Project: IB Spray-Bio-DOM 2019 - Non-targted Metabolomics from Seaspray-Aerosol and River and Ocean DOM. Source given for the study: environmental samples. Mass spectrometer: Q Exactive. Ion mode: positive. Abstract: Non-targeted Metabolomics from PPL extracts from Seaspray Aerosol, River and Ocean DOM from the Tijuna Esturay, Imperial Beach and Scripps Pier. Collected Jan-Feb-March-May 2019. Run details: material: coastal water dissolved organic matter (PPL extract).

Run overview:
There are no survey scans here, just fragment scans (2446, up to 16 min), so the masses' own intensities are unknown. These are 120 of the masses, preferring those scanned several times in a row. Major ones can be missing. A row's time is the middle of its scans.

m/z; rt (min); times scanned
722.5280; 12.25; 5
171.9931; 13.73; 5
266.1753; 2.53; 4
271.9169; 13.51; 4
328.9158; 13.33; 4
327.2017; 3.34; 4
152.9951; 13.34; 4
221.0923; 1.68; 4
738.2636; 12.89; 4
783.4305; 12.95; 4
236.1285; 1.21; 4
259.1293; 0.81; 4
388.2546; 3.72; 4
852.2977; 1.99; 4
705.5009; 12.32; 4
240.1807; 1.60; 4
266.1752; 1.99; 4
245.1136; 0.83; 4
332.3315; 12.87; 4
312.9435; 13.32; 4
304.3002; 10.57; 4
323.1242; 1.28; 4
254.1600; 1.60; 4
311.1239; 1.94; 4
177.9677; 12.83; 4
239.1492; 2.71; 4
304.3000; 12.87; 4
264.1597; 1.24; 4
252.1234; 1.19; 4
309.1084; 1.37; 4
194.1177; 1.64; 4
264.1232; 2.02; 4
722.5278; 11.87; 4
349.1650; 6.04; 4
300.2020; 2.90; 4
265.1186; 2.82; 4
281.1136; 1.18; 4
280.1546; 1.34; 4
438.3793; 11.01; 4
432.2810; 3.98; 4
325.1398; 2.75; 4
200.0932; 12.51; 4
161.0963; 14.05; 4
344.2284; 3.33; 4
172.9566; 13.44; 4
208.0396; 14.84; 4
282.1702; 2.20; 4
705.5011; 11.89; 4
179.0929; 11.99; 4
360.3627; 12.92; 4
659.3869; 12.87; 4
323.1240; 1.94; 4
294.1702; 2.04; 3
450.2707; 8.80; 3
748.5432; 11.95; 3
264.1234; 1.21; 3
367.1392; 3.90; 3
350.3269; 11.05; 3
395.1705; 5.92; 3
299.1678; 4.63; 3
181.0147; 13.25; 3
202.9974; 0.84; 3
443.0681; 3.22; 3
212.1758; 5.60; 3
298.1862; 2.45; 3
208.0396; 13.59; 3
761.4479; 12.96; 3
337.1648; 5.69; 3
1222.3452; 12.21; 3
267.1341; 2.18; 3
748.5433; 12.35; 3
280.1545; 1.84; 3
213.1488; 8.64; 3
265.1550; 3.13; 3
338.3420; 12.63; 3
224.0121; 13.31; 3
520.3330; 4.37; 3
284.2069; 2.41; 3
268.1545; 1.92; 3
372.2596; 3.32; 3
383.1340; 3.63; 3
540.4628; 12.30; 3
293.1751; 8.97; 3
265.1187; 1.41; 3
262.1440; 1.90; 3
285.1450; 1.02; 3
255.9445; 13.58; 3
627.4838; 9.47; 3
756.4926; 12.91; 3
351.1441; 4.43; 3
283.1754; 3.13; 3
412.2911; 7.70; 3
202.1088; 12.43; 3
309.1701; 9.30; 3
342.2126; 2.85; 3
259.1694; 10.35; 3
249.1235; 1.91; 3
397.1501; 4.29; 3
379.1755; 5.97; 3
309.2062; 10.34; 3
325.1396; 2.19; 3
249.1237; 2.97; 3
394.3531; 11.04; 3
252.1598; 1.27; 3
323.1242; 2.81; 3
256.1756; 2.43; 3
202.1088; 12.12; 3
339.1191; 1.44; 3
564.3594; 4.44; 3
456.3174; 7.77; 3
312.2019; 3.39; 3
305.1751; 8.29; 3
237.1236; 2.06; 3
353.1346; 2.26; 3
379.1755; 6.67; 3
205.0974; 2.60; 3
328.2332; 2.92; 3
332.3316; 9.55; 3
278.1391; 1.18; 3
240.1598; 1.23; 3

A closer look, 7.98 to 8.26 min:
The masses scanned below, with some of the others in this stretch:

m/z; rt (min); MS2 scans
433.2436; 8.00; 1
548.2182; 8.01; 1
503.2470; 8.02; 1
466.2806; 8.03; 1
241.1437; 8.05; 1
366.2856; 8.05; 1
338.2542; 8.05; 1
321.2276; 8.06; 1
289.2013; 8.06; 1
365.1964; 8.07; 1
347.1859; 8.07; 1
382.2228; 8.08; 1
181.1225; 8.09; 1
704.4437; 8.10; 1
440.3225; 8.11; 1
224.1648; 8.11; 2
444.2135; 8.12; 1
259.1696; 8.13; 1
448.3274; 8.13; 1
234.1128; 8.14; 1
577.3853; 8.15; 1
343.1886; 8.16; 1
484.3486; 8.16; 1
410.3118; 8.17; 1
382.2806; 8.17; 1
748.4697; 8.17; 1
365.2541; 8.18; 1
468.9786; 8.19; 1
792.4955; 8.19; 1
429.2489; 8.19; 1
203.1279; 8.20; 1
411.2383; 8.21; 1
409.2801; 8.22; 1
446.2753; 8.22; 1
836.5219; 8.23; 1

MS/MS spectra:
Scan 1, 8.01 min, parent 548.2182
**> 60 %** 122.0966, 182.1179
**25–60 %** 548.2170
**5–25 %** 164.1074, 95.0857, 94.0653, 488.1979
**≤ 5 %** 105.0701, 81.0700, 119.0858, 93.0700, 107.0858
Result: Candidate ion formulas, none certain: C20H38NO16+, score 0.60; C24H40NO9P2+, score 0.22; C33H30N3O5+, score 0.10. Under C20H38NO16+: assigned product ions: 488.1979 C18H34NO14+, 182.1179 C10H16NO2+, 164.1074 C10H14NO+, 95.0857 C7H11+.

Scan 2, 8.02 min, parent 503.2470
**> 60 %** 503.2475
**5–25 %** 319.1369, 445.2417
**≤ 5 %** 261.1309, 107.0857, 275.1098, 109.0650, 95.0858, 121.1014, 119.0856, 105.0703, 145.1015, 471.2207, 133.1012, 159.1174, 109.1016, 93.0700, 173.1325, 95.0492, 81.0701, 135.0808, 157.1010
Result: Tentative composition C22H40NaO11+.
Peak assignments:
81.0701 C6H9+
93.0700 C7H9+
95.0492 C6H7O+
95.0858 C7H11+
105.0703 C8H9+
107.0857 C8H11+
109.0650 C7H9O+
109.1016 C8H13+
119.0856 C9H11+
121.1014 C9H13+
133.1012 C10H13+
135.0808 C9H11O+
145.1015 C11H13+
159.1174 C12H15+
173.1325 C13H17+
261.1309 C10H22NaO6+
275.1098 C10H20NaO7+
319.1369 C12H24NaO8+
445.2417 C20H38NaO9+ (C2H2O2 lost)
471.2207 C21H36NaO10+ (CH4O lost)
503.2475 C22H40NaO11+ precursor

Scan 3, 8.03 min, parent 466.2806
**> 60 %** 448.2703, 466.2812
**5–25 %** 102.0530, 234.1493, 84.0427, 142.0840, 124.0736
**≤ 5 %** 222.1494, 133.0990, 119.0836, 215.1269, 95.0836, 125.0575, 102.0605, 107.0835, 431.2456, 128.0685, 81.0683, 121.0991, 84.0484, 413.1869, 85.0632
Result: Composition C25H40NO7+; not identified further. This scan alone may not settle the call.
Peak assignments:
222.1494 C13H20NO2+
234.1493 C14H20NO2+
448.2703 C25H38NO6+ (H2O lost)
466.2812 C25H40NO7+ precursor

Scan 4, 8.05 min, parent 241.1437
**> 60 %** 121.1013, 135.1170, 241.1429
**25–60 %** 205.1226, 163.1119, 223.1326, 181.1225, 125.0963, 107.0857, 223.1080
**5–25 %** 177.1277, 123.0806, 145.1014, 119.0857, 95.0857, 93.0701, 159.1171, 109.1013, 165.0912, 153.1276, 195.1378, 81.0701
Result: Ion C13H21O4+, likely [M+H]+ of C13H20O4; structure open.
Peak assignments:
81.0701 C6H9+
93.0701 C7H9+
95.0857 C7H11+
107.0857 C8H11+
109.1013 C8H13+
119.0857 C9H11+
121.1013 C9H13+
123.0806 C8H11O+
125.0963 C8H13O+
135.1170 C10H15+
145.1014 C11H13+
153.1276 C10H17O+ (C3H4O3 lost)
159.1171 C12H15+
163.1119 C11H15O+ (C2H6O3 lost)
165.0912 C10H13O2+ (C3H8O2 lost)
177.1277 C12H17O+ (CH2O2 + H2O lost)
181.1225 C11H17O2+ (C2H4O2 lost)
195.1378 C12H19O2+ (CH2O2 lost)
205.1226 C13H17O2+ (2 H2O lost)
223.1326 C13H19O3+ (H2O lost)
241.1429 C13H21O4+ precursor

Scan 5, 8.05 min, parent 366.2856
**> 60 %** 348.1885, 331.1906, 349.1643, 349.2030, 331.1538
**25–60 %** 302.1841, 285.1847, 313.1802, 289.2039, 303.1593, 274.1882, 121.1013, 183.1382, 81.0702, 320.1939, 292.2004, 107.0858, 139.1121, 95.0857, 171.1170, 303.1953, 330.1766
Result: By mass alone: 139.1121 C9H15O+, 121.1013 C9H13+, 107.0858 C8H11+, 95.0857 C7H11+, 81.0702 C6H9+.

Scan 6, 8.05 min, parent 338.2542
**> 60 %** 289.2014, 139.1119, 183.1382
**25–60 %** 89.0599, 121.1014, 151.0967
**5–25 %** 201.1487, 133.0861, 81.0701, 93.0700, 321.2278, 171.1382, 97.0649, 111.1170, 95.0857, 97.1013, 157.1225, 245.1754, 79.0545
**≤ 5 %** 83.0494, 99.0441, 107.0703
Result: Ion C16H36NO6+, likely [M+NH4]+ of C16H32O6; structure open. Class: Fatty Acyls.
Peak assignments:
79.0545 C6H7+
81.0701 C6H9+
89.0599 C4H9O2+
93.0700 C7H9+
95.0857 C7H11+
97.0649 C6H9O+
97.1013 C7H13+
111.1170 C8H15+
121.1014 C9H13+
133.0861 C6H13O3+
139.1119 C9H15O+
151.0967 C6H15O4+
157.1225 C9H17O2+
171.1382 C10H19O2+
183.1382 C11H19O2+
245.1754 C13H25O4+
289.2014 C15H29O5+
321.2278 C16H33O6+ (NH3 lost)

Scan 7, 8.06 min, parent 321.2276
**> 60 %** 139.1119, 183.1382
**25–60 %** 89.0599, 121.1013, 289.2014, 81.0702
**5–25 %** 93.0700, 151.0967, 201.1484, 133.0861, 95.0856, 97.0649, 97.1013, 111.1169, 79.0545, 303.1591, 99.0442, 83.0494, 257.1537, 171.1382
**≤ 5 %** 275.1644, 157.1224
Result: Appears at about the same time as scan 6, and together they fit one molecule, C16H32O6, as [M+NH4]+ there and [M+H]+ here. That would make the ion C16H33O6+.
Peak assignments:
79.0545 C6H7+
81.0702 C6H9+
83.0494 C5H7O+
89.0599 C4H9O2+
93.0700 C7H9+
95.0856 C7H11+
97.0649 C6H9O+
97.1013 C7H13+
99.0442 C5H7O2+
111.1169 C8H15+
121.1013 C9H13+
133.0861 C6H13O3+
139.1119 C9H15O+
151.0967 C6H15O4+
157.1224 C9H17O2+
171.1382 C10H19O2+
201.1484 C11H21O3+
289.2014 C15H29O5+ (CH4O lost)

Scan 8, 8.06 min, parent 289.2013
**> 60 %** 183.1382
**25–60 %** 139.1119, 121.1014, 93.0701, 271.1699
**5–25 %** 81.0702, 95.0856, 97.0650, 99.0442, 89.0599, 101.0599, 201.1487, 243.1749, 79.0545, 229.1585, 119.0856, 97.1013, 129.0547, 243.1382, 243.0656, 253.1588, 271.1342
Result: Composition C15H29O5+; not identified further. Class: Fatty Acyls. Possibly formed in the source.
Peak assignments:
79.0545 C6H7+
81.0702 C6H9+
89.0599 C4H9O2+
93.0701 C7H9+
95.0856 C7H11+
97.0650 C6H9O+
97.1013 C7H13+
99.0442 C5H7O2+
101.0599 C5H9O2+
119.0856 C9H11+
121.1014 C9H13+
129.0547 C6H9O3+
139.1119 C9H15O+
183.1382 C11H19O2+
201.1487 C11H21O3+ (C4H8O2 lost)

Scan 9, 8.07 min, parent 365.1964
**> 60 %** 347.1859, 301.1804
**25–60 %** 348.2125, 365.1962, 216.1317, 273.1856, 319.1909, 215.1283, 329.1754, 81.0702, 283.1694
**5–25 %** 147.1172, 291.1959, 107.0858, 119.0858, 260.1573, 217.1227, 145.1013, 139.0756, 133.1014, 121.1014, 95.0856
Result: Ion C20H29O6+, likely [M+H]+ of C20H28O6; structure open.
Peak assignments:
81.0702 C6H9+
95.0856 C7H11+
107.0858 C8H11+
119.0858 C9H11+
121.1014 C9H13+
133.1014 C10H13+
139.0756 C8H11O2+
145.1013 C11H13+
147.1172 C11H15+
215.1283 C11H19O4+
217.1227 C14H17O2+
273.1856 C18H25O2+ (C2H4O4 lost)
283.1694 C19H23O2+
291.1959 C18H27O3+ (C2H2O3 lost)
301.1804 C19H25O3+ (CH2O2 + H2O lost)
319.1909 C19H27O4+ (CH2O2 lost)
329.1754 C20H25O4+ (2 H2O lost)
347.1859 C20H27O5+ (H2O lost)
365.1962 C20H29O6+ precursor

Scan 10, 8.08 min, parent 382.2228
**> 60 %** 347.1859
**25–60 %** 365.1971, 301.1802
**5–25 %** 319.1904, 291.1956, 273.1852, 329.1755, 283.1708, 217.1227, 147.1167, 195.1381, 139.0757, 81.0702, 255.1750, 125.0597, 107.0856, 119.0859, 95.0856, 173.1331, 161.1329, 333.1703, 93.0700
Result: Comes out with scan 9, and the two masses fit one molecule, C20H28O6, as [M+H]+ there and [M+NH4]+ here. The ion is then C20H32NO6+.
Peak assignments:
81.0702 C6H9+
93.0700 C7H9+
95.0856 C7H11+
107.0856 C8H11+
119.0859 C9H11+
125.0597 C7H9O2+
139.0757 C8H11O2+
147.1167 C11H15+
161.1329 C12H17+
173.1331 C13H17+
195.1381 C12H19O2+
217.1227 C14H17O2+
255.1750 C18H23O+
273.1852 C18H25O2+
291.1956 C18H27O3+ (C2H5NO3 lost)
301.1802 C19H25O3+
319.1904 C19H27O4+ (CH5NO2 lost)
329.1755 C20H25O4+ (2 H2O + NH3 lost)
333.1703 C19H25O5+
347.1859 C20H27O5+ (H2O + NH3 lost)
365.1971 C20H29O6+ (NH3 lost)

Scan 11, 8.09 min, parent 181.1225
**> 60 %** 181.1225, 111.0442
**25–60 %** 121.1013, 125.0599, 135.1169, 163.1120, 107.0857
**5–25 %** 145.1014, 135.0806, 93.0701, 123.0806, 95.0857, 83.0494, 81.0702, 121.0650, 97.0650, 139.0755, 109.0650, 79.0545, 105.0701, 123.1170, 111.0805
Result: Composition C11H17O2+; not identified further.
Peak assignments:
79.0545 C6H7+
81.0702 C6H9+
83.0494 C5H7O+ (C6H10O lost)
93.0701 C7H9+ (C4H8O2 lost)
95.0857 C7H11+ (C4H6O2 lost)
97.0650 C6H9O+ (C5H8O lost)
105.0701 C8H9+ (C3H8O2 lost)
107.0857 C8H11+ (C3H6O2 lost)
109.0650 C7H9O+ (C4H8O lost)
111.0442 C6H7O2+ (C5H10 lost)
111.0805 C7H11O+ (C4H6O lost)
121.0650 C8H9O+ (C3H8O lost)
121.1013 C9H13+ (C2H4O2 lost)
123.0806 C8H11O+ (C3H6O lost)
123.1170 C9H15+ (C2H2O2 lost)
125.0599 C7H9O2+ (C4H8 lost)
135.0806 C9H11O+ (C2H6O lost)
135.1169 C10H15+ (CH2O2 lost)
139.0755 C8H11O2+ (C3H6 lost)
145.1014 C11H13+ (2 H2O lost)
163.1120 C11H15O+ (H2O lost)
181.1225 C11H17O2+ precursor

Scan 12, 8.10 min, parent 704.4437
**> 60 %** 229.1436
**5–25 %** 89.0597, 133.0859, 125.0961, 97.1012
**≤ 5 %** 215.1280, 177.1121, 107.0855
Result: Ion C32H66NO15+, likely [M+NH4]+ of C32H62O15; structure open. Class: Fatty Acyls.
Ranked candidates for C32H62O15 [M+NH4]+:
COC(=O)CCCCCCCC(=O)OCCOCCOCCOCCOCCOCCOCCOCCOCCOCCOCCO (in silico) 0.16
none of these 0.84
Peak assignments:
89.0597 C4H9O2+
97.1012 C7H13+
125.0961 C8H13O+
133.0859 C6H13O3+
215.1280 C11H19O4+
229.1436 C12H21O4+

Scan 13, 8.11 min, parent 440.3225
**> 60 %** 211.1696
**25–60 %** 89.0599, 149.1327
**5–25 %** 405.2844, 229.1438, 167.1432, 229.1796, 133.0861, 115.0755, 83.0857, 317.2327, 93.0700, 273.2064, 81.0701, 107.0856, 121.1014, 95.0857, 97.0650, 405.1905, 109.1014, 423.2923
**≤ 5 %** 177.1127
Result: Ion C21H46NO8+, likely [M+NH4]+ of C21H42O8; structure open.
Peak assignments:
81.0701 C6H9+
83.0857 C6H11+
89.0599 C4H9O2+
93.0700 C7H9+
95.0857 C7H11+
97.0650 C6H9O+
107.0856 C8H11+
109.1014 C8H13+
115.0755 C6H11O2+
121.1014 C9H13+
133.0861 C6H13O3+
149.1327 C11H17+
167.1432 C11H19O+
177.1127 C8H17O4+
211.1696 C13H23O2+
229.1438 C12H21O4+
229.1796 C13H25O3+
405.2844 C21H41O7+ (H2O + NH3 lost)

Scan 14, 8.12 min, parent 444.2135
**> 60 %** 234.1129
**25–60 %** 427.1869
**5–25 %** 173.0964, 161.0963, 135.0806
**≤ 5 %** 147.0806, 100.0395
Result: Composition C23H30N3O6+; not identified further. Class: Benzene and substituted derivatives.
Peak assignments:
135.0806 C9H11O+
161.0963 C11H13O+
173.0964 C12H13O+
234.1129 C13H16NO3+
427.1869 C23H27N2O6+ (NH3 lost)

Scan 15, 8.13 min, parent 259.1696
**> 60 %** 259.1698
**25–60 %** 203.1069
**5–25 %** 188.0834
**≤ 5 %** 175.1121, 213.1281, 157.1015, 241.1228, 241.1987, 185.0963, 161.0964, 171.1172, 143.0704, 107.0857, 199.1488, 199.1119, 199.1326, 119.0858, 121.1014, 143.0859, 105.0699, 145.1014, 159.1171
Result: Composition C17H23O2+; not identified further.
Peak assignments:
157.1015 C12H13+
175.1121 C12H15O+ (C5H8O lost)
185.0963 C13H13O+ (C4H10O lost)
188.0834 C12H12O2+•
203.1069 C13H15O2+ (C4H8 lost)
213.1281 C15H17O+ (C2H6O lost)
259.1698 C17H23O2+ precursor

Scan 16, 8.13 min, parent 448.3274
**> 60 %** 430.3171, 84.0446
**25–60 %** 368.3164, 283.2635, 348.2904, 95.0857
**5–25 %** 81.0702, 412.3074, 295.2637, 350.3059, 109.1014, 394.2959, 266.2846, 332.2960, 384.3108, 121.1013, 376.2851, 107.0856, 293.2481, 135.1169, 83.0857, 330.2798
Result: Ion C23H46NO7+, likely [M+H]+ of C23H45NO7; structure open.
Peak assignments:
81.0702 C6H9+
83.0857 C6H11+
84.0446 C4H6NO+
95.0857 C7H11+
107.0856 C8H11+
109.1014 C8H13+
121.1013 C9H13+
135.1169 C10H15+
266.2846 C18H36N+
283.2635 C18H35O2+
295.2637 C19H35O2+
330.2798 C22H36NO+
332.2960 C22H38NO+
348.2904 C22H38NO2+
350.3059 C22H40NO2+
368.3164 C22H42NO3+ (CH4O4 lost)
376.2851 C23H38NO3+
384.3108 C22H42NO4+ (CH2O2 + H2O lost)
394.2959 C23H40NO4+ (3 H2O lost)
412.3074 C23H42NO5+ (2 H2O lost)
430.3171 C23H44NO6+ (H2O lost)

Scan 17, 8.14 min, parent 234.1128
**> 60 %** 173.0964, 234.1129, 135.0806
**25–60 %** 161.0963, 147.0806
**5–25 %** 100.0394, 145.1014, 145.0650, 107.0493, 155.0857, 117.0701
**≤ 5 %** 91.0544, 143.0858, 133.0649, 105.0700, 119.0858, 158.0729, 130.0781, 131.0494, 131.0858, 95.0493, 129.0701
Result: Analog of Metaxalone (Cc1cc(C)cc(OCC2CNC(=O)O2)c1); mass difference +12.0000, +C. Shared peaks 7, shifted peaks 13. Ion C13H16NO3+, neutral C13H15NO3. Treat the relationship as a lead only.
Peak assignments:
91.0544 C7H7+
95.0493 C6H7O+
100.0394 C4H6NO2+
105.0700 C8H9+
107.0493 C7H7O+
117.0701 C9H9+
119.0858 C9H11+
129.0701 C10H9+
131.0494 C9H7O+
131.0858 C10H11+
135.0806 C9H11O+ (C4H5NO2 lost)
143.0858 C11H11+ (C2H5NO3 lost)
145.0650 C10H9O+ (C3H7NO2 lost)
145.1014 C11H13+ (C2H3NO3 lost)
147.0806 C10H11O+ (C3H5NO2 lost)
155.0857 C12H11+ (CH5NO3 lost)
161.0963 C11H13O+ (C2H3NO2 lost)
173.0964 C12H13O+ (CH3NO2 lost)
234.1129 C13H16NO3+ precursor

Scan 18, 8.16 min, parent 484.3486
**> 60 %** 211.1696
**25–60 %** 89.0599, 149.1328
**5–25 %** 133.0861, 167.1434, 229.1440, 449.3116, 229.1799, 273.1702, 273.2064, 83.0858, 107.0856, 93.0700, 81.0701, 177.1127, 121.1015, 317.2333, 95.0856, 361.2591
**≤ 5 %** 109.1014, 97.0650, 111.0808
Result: Ion C23H50NO9+, likely [M+NH4]+ of C23H46O9; structure open.
Peak assignments:
81.0701 C6H9+
83.0858 C6H11+
89.0599 C4H9O2+
93.0700 C7H9+
95.0856 C7H11+
97.0650 C6H9O+
107.0856 C8H11+
109.1014 C8H13+
121.1015 C9H13+
133.0861 C6H13O3+
149.1328 C11H17+
167.1434 C11H19O+
177.1127 C8H17O4+
211.1696 C13H23O2+
229.1440 C12H21O4+
229.1799 C13H25O3+
449.3116 C23H45O8+ (H2O + NH3 lost)

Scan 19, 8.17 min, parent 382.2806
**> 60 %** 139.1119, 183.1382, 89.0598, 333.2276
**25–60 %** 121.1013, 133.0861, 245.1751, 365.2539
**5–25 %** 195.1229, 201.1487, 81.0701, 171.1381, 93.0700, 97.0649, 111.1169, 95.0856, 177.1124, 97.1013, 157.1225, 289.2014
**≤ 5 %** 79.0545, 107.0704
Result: Ion C18H40NO7+, likely [M+NH4]+ of C18H36O7; structure open. Class: Fatty Acyls.
Peak assignments:
79.0545 C6H7+
81.0701 C6H9+
89.0598 C4H9O2+
93.0700 C7H9+
95.0856 C7H11+
97.0649 C6H9O+
97.1013 C7H13+
107.0704 C4H11O3+
111.1169 C8H15+
121.1013 C9H13+
133.0861 C6H13O3+
139.1119 C9H15O+
157.1225 C9H17O2+
171.1381 C10H19O2+
177.1124 C8H17O4+
183.1382 C11H19O2+
195.1229 C8H19O5+
201.1487 C11H21O3+
289.2014 C15H29O5+
333.2276 C17H33O6+
365.2539 C18H37O7+ (NH3 lost)

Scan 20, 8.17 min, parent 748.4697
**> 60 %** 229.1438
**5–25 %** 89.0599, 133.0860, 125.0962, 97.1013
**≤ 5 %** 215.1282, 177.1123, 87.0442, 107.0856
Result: Ion C34H70NO16+, likely [M+NH4]+ of C34H66O16; structure open.
Ranked candidates for C34H66O16 [M+NH4]+:
COC(=O)CCCCCCCC(=O)OCCOCCOCCOCCOCCOCCOCCOCCOCCOCCOCCOCCO (in silico) 0.09
O=C(O)CCCCCCCCC(=O)OCCOCCOCCOCCOCCOCCOCCOCCOCCOCCOCCOCCO (in silico) 0.03
none of these 0.88
Peak assignments:
89.0599 C4H9O2+
97.1013 C7H13+
125.0962 C8H13O+
133.0860 C6H13O3+
215.1282 C11H19O4+
229.1438 C12H21O4+

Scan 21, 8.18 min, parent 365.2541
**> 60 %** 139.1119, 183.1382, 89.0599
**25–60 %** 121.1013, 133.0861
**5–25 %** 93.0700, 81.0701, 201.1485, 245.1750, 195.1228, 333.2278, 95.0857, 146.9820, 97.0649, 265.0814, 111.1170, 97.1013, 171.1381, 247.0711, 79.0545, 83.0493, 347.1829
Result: Elutes with scan 19, and together they fit one molecule, C18H36O7, as [M+NH4]+ there and [M+H]+ here. That would make the ion C18H37O7+.
Peak assignments:
79.0545 C6H7+
81.0701 C6H9+
83.0493 C5H7O+
89.0599 C4H9O2+
93.0700 C7H9+
95.0857 C7H11+
97.0649 C6H9O+
97.1013 C7H13+
111.1170 C8H15+
121.1013 C9H13+
133.0861 C6H13O3+
139.1119 C9H15O+
171.1381 C10H19O2+
183.1382 C11H19O2+
195.1228 C8H19O5+
201.1485 C11H21O3+
245.1750 C13H25O4+
333.2278 C17H33O6+ (CH4O lost)

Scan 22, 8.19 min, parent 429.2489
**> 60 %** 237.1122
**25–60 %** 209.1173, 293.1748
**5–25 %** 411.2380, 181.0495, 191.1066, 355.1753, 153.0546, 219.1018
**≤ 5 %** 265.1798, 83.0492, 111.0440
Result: Composition C22H37O8+; not identified further.
Peak assignments:
153.0546 C8H9O3+
181.0495 C9H9O4+
191.1066 C12H15O2+
209.1173 C12H17O3+
219.1018 C13H15O3+
237.1122 C13H17O4+
293.1748 C17H25O4+
355.1753 C18H27O7+ (C4H10O lost)
411.2380 C22H35O7+ (H2O lost)

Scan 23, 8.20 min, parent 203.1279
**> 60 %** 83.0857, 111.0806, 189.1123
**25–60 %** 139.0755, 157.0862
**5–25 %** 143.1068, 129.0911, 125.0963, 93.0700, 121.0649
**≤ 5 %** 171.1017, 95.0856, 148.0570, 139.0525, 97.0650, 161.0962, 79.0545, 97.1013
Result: Ion C10H19O4+, likely [M+H]+ of C10H18O4; structure open. Class: Fatty Acyls.
Ranked candidates for C10H18O4 [M+H]+:
8-ethoxy-8-oxooctanoic acid, CCOC(=O)CCCCCCC(=O)O 0.18
Dimethyl suberate, COC(=O)CCCCCCC(=O)OC 0.13
Sebacic acid, O=C(O)CCCCCCCCC(=O)O 0.09
COC(=O)CCCCCCCC(=O)O 0.08
none of these 0.52
Peak assignments:
83.0857 C6H11+
93.0700 C7H9+
95.0856 C7H11+
111.0806 C7H11O+ (C3H8O3 lost)
121.0649 C8H9O+
125.0963 C8H13O+ (C2H6O3 lost)
129.0911 C7H13O2+ (C3H6O2 lost)
139.0755 C8H11O2+
143.1068 C8H15O2+ (C2H4O2 lost)
157.0862 C8H13O3+ (C2H6O lost)
171.1017 C9H15O3+ (CH4O lost)
189.1123 C9H17O4+ (CH2 lost)

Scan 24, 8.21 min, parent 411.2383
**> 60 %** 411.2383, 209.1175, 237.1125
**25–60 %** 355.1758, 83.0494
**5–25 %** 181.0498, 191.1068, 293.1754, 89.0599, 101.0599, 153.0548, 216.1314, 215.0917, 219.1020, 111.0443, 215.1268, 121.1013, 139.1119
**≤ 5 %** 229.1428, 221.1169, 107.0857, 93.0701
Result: Tentative composition C22H35O7+.
Peak assignments:
83.0494 C5H7O+
89.0599 C4H9O2+
93.0701 C7H9+
101.0599 C5H9O2+
107.0857 C8H11+
111.0443 C6H7O2+
121.1013 C9H13+
139.1119 C9H15O+
153.0548 C8H9O3+
181.0498 C9H9O4+
191.1068 C12H15O2+
209.1175 C12H17O3+
215.0917 C10H15O5+
219.1020 C13H15O3+
221.1169 C13H17O3+
229.1428 C12H21O4+
237.1125 C13H17O4+
293.1754 C17H25O4+
355.1758 C18H27O7+ (C4H8 lost)
411.2383 C22H35O7+ precursor

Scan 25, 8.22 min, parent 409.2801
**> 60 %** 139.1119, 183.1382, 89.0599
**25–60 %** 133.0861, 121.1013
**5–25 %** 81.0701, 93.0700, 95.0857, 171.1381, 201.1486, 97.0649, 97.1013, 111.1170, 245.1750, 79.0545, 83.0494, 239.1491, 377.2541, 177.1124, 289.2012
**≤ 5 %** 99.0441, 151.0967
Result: Ion C20H41O8+, likely [M+H]+ of C20H40O8; structure open.
Peak assignments:
79.0545 C6H7+
81.0701 C6H9+
83.0494 C5H7O+
89.0599 C4H9O2+
93.0700 C7H9+
95.0857 C7H11+
97.0649 C6H9O+
97.1013 C7H13+
99.0441 C5H7O2+
111.1170 C8H15+
121.1013 C9H13+
133.0861 C6H13O3+
139.1119 C9H15O+
171.1381 C10H19O2+
177.1124 C8H17O4+
183.1382 C11H19O2+
201.1486 C11H21O3+
239.1491 C10H23O6+
245.1750 C13H25O4+
289.2012 C15H29O5+
377.2541 C19H37O7+ (CH4O lost)

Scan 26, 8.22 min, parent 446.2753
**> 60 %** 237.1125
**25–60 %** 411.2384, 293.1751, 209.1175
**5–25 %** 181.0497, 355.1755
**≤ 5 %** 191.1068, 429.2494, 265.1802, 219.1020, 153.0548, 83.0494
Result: Ion C22H40NO8+, likely [M+NH4]+ of C22H36O8; structure open.
Peak assignments:
181.0497 C9H9O4+
191.1068 C12H15O2+
209.1175 C12H17O3+
237.1125 C13H17O4+
411.2384 C22H35O7+ (H2O + NH3 lost)
429.2494 C22H37O8+ (NH3 lost)

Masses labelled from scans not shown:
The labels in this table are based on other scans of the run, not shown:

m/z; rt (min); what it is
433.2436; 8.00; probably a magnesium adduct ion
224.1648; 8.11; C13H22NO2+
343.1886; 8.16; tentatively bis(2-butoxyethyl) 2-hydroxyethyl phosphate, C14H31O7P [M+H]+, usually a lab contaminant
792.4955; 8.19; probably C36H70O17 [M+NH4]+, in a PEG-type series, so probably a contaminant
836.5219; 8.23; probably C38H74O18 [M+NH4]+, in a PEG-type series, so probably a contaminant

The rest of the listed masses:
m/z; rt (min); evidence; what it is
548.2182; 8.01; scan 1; no label
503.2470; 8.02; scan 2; tentatively C22H40NaO11+
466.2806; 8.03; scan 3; probably C25H40NO7+
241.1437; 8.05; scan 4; probably C13H20O4 [M+H]+
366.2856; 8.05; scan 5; no label
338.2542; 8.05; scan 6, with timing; probably [M+NH4]+ of the molecule that gives 321.2276 (C16H32O6), in a PEG-type series, so probably a contaminant
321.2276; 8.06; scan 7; probably C16H32O6 [M+H]+, in a PEG-type series, so probably a contaminant
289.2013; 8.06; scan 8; C15H29O5+
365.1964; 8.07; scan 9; probably C20H28O6 [M+H]+
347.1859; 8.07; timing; probably [M+H-H2O]+ of the molecule that gives 365.1964 (C20H28O6)
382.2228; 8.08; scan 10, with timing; probably [M+NH4]+ of the molecule that gives 365.1964 (C20H28O6)
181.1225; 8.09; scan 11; C11H17O2+
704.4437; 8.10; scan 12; probably C32H62O15 [M+NH4]+, in a PEG-type series, so probably a contaminant
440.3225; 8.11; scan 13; probably C21H42O8 [M+NH4]+
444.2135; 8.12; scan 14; C23H30N3O6+
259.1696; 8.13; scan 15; C17H23O2+
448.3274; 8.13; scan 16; probably C23H45NO7 [M+H]+
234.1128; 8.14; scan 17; C13H16NO3+
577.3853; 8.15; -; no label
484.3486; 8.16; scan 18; probably C23H46O9 [M+NH4]+
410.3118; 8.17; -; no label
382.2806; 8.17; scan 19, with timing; probably [M+NH4]+ of the molecule that gives 365.2541 (C18H36O7), in a PEG-type series, so probably a contaminant
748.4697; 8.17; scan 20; probably C34H66O16 [M+NH4]+, in a PEG-type series, so probably a contaminant
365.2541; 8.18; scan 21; probably C18H36O7 [M+H]+, in a PEG-type series, so probably a contaminant
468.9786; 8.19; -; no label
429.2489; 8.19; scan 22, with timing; probably [M+H]+ of the molecule that gives 446.2753 (C22H36O8)
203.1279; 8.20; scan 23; probably C10H18O4 [M+H]+
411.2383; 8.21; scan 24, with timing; probably [M+H-H2O]+ of the molecule that gives 446.2753 (C22H36O8)
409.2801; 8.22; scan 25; probably C20H40O8 [M+H]+, in a PEG-type series, so probably a contaminant
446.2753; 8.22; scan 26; probably C22H36O8 [M+NH4]+

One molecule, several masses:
- At 8.06 min, 2 masses probably come from one molecule, C16H32O6, in a PEG-type series, so probably a contaminant: 321.2276 [M+H]+ and 338.2542 [M+NH4]+.
- At 8.07 min, 3 masses probably come from one molecule, C20H28O6: 365.1964 [M+H]+, 382.2228 [M+NH4]+ and 347.1859 [M+H-H2O]+.
- At 8.18 min, 2 masses probably come from one molecule, C18H36O7, in a PEG-type series, so probably a contaminant: 365.2541 [M+H]+ and 382.2806 [M+NH4]+.
- At 8.22 min, 3 masses probably come from one molecule, C22H36O8: 446.2753 [M+NH4]+, 429.2489 [M+H]+ and 411.2383 [M+H-H2O]+.